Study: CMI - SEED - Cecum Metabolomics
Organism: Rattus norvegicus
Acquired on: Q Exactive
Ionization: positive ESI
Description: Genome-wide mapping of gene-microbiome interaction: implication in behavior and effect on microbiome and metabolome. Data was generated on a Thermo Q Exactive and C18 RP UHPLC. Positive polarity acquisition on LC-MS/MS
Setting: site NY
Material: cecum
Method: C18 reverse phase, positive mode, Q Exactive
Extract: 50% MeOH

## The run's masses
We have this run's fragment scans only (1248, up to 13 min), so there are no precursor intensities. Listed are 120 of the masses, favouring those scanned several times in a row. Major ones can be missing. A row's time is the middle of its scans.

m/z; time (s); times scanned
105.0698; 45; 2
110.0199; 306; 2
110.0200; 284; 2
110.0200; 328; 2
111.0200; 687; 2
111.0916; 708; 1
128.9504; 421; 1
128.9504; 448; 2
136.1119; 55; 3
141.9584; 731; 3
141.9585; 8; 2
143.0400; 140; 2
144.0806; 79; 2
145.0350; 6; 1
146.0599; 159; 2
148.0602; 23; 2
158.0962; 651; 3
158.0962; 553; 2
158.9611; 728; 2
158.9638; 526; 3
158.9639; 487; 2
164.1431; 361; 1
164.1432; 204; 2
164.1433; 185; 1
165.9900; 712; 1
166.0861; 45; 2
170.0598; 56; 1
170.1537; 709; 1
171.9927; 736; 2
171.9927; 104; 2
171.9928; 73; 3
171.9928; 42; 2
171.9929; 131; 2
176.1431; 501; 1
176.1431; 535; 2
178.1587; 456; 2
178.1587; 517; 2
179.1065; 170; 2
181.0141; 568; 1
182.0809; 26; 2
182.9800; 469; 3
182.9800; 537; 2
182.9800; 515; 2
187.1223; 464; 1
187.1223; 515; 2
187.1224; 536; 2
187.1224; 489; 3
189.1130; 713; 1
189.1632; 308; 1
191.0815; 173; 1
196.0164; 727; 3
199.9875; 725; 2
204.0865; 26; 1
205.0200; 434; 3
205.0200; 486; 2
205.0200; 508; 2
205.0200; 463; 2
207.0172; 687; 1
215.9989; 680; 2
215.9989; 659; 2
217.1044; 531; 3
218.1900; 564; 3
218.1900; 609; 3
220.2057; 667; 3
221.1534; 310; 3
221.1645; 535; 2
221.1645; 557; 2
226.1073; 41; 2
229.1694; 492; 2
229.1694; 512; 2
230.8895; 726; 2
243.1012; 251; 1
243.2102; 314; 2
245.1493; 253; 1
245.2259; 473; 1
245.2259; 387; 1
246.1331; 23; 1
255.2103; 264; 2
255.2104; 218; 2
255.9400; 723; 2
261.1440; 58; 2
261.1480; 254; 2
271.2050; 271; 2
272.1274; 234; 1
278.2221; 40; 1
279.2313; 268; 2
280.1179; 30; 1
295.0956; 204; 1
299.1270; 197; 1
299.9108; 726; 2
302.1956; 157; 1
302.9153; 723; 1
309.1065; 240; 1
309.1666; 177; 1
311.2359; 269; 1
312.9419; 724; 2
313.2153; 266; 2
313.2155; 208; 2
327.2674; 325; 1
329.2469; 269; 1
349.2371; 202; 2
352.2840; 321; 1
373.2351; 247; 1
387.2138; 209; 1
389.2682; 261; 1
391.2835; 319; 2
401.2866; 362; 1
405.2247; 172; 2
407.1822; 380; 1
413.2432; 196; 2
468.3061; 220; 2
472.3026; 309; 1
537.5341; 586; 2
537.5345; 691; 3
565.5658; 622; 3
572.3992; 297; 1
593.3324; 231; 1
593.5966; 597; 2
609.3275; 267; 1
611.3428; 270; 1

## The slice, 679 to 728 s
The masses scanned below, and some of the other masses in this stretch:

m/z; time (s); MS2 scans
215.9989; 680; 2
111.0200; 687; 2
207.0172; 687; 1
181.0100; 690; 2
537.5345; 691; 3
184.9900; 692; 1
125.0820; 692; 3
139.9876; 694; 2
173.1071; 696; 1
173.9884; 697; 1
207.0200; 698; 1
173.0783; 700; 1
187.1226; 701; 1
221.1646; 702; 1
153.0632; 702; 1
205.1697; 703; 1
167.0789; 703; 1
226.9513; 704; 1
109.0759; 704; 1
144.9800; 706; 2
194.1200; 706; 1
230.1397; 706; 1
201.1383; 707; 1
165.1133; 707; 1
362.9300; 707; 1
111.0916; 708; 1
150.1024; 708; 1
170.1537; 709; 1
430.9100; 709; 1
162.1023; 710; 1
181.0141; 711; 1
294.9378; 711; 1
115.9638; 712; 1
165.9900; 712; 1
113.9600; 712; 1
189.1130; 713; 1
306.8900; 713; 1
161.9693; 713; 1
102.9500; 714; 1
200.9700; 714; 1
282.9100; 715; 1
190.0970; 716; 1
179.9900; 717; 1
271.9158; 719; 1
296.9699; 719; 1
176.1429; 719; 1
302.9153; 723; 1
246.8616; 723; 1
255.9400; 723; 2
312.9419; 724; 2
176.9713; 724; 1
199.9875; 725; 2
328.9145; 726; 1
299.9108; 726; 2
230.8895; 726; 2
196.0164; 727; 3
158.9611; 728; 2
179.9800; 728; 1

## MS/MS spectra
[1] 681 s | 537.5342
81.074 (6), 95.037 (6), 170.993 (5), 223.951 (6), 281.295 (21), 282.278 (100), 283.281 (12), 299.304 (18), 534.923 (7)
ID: [M+H]+ of C34H68N2O2; a weak lead is N-[2-(hexadecanoylamino)ethyl]hexadecanamide, CCCCCCCCCCCCCCCC(=O)NCCNC(=O)CCCCCCCCCCCCCCC or something close to it.
Peaks:
- 281.295 C18H37N2+
- 282.278 C18H36NO+
- 299.304 C18H39N2O+

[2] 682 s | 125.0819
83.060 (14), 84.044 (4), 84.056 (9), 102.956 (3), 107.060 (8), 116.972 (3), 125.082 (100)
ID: Tentative composition C5H9N4+.
Peaks:
- 83.060 C4H7N2+ (CH2N2 lost)
- 84.056 C3H6N3+ (C2H3N lost)
- 125.082 C5H9N4+ precursor

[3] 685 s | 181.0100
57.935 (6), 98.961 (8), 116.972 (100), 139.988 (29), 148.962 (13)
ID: Likely inorganic or metal-containing ion.

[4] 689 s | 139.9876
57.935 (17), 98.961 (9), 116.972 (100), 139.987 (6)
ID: Likely inorganic or metal-containing ion.

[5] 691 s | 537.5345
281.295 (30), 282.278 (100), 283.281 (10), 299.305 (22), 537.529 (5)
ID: [M+H]+ of C34H68N2O2; a weak lead is N-[2-(hexadecanoylamino)ethyl]hexadecanamide, CCCCCCCCCCCCCCCC(=O)NCCNC(=O)CCCCCCCCCCCCCCC or something close to it. Likely class: Fatty Acyls.
Peaks:
- 281.295 C18H37N2+
- 282.278 C18H36NO+
- 299.305 C18H39N2O+
- 537.529 C34H69N2O2+ precursor

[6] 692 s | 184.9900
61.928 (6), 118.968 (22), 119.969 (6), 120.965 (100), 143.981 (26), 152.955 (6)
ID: Likely inorganic or metal-containing ion.

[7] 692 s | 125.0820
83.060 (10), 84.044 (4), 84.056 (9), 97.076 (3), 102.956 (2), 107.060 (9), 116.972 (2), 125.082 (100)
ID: By mass alone: 97.076 C5H9N2+, 84.056 C3H6N3+, 84.044 C4H6NO+, 83.060 C4H7N2+. Commonly read as 84.044 (glutamate or glutamine fragment), though other structures fit.

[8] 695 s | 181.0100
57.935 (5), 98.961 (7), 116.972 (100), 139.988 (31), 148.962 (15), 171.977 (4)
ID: Likely inorganic or metal-containing ion.

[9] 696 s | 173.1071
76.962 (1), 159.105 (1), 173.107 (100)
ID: Tentative composition C11H13N2+. A better scan would help confirm this.

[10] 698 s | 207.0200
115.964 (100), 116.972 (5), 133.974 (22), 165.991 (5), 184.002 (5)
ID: Likely inorganic or metal-containing ion. A better scan would help confirm this.

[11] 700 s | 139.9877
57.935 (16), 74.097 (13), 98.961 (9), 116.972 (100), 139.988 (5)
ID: Likely inorganic or metal-containing ion. A better scan would help confirm this.

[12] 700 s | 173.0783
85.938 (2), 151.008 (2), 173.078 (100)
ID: Likely inorganic or metal-containing ion. A better scan would help confirm this.

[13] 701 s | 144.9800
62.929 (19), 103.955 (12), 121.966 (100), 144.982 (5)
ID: Likely inorganic or metal-containing ion. A better scan would help confirm this.

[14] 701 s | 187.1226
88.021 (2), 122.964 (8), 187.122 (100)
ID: Tentative composition C12H15N2+. A better scan would help confirm this.

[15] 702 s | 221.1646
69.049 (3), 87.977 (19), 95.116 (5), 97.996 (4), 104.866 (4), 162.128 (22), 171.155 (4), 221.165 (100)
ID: Tentative composition C13H21N2O+.

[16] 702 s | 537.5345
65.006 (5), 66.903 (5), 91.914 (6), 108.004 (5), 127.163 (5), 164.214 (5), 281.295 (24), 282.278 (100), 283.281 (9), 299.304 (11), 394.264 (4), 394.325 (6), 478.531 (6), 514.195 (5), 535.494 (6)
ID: C34H69N2O2+; most likely C34H68N2O2 as [M+H]+. No structure assigned. A better scan would help confirm this.
Possible structures for C34H68N2O2 [M+H]+ (probability):
- 26% N-[2-(hexadecanoylamino)ethyl]hexadecanamide, CCCCCCCCCCCCCCCC(=O)NCCNC(=O)CCCCCCCCCCCCCCC
- 4% 2-hexyl-N-[2-(2-hexyldecanoylamino)ethyl]decanamide, CCCCCCCCC(CCCCCC)C(=O)NCCNC(=O)C(CCCCCC)CCCCCCCC
- 3% N-(1-amino-3-hydroxyoctadec-4-en-2-yl)hexadecanamide, CCCCCCCCCCCCCC=CC(O)C(CN)NC(=O)CCCCCCCCCCCCCCC
- 67% other
Peaks:
- 281.295 C18H37N2+
- 282.278 C18H36NO+
- 299.304 C18H39N2O+

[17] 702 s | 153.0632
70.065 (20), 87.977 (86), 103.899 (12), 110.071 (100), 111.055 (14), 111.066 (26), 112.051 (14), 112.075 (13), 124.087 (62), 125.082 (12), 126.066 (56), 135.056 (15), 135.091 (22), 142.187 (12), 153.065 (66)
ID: By mass alone: 112.051 C4H6N3O+, 111.066 C4H7N4+, 111.055 C5H7N2O+, 70.065 C4H8N+. Commonly read as 70.065 (proline immonium), though other structures fit.

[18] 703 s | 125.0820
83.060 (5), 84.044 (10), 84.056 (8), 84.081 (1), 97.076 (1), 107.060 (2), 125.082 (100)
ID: Ion formula C5H9N4+; adduct and structure open.

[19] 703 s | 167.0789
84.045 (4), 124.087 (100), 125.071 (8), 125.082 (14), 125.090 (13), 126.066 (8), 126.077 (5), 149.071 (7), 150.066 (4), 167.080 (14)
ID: By mass alone: 126.066 C5H8N3O+, 125.082 C5H9N4+, 125.071 C6H9N2O+.

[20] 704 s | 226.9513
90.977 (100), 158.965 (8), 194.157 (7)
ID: Likely salt cluster ion. A better scan would help confirm this.

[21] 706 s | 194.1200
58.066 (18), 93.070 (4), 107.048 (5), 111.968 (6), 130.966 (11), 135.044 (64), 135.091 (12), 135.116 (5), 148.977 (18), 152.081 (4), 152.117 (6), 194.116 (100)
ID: By mass alone: 58.066 C3H8N+.

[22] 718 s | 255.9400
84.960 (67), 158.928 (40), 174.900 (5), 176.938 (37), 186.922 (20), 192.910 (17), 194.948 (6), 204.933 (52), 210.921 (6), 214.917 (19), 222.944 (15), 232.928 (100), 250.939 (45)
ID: Likely inorganic or metal-containing ion.

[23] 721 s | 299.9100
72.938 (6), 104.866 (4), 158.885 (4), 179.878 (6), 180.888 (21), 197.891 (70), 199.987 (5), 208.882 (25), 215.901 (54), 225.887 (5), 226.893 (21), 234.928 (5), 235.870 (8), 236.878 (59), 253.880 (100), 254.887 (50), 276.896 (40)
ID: Likely inorganic or metal-containing ion.

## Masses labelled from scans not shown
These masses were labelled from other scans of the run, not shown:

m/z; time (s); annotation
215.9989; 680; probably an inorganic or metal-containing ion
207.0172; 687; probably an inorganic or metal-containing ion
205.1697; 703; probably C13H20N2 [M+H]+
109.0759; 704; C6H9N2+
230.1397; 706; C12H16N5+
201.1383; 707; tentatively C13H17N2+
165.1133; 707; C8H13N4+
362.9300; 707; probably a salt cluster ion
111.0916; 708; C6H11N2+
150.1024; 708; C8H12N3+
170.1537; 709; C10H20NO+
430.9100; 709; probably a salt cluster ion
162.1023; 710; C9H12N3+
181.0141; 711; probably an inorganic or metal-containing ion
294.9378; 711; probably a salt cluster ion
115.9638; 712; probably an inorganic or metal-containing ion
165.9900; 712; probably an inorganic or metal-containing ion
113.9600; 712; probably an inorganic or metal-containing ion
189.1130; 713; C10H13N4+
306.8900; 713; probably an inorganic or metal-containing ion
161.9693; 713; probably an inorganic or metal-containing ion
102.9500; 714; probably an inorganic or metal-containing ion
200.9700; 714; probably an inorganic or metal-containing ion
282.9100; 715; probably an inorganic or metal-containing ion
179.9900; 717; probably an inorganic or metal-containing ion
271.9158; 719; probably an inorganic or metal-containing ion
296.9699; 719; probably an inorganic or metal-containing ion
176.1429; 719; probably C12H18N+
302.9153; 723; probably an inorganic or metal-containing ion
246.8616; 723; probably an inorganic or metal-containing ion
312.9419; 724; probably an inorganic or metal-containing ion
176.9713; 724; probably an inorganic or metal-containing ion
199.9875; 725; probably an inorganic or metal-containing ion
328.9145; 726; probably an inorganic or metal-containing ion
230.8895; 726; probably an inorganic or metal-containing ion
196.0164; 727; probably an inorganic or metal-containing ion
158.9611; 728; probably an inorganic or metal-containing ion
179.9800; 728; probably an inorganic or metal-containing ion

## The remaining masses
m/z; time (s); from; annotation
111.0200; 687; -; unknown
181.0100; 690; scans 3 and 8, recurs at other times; probably an inorganic or metal-containing ion (perhaps background, or a peak's tail)
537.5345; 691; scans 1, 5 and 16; tentatively N-[2-(hexadecanoylamino)ethyl]hexadecanamide or an isomer, C34H68N2O2 [M+H]+, usually a lab contaminant
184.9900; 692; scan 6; probably an inorganic or metal-containing ion
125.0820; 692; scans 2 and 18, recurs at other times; tentatively C5H9N4+ (perhaps background, or a peak's tail)
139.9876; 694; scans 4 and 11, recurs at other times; probably an inorganic or metal-containing ion (perhaps background, or a peak's tail)
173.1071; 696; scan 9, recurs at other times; tentatively C11H13N2+ (perhaps background, or a peak's tail)
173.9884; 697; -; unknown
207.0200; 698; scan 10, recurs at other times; probably an inorganic or metal-containing ion (perhaps background, or a peak's tail)
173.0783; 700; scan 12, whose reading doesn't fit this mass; unknown
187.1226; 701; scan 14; tentatively C12H15N2+
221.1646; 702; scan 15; tentatively C13H21N2O+
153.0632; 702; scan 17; unknown
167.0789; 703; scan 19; unknown
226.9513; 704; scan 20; probably a salt cluster ion
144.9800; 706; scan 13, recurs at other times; probably an inorganic or metal-containing ion (perhaps background, or a peak's tail)
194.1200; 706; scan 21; unknown
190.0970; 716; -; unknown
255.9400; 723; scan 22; probably an inorganic or metal-containing ion
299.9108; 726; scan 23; probably an inorganic or metal-containing ion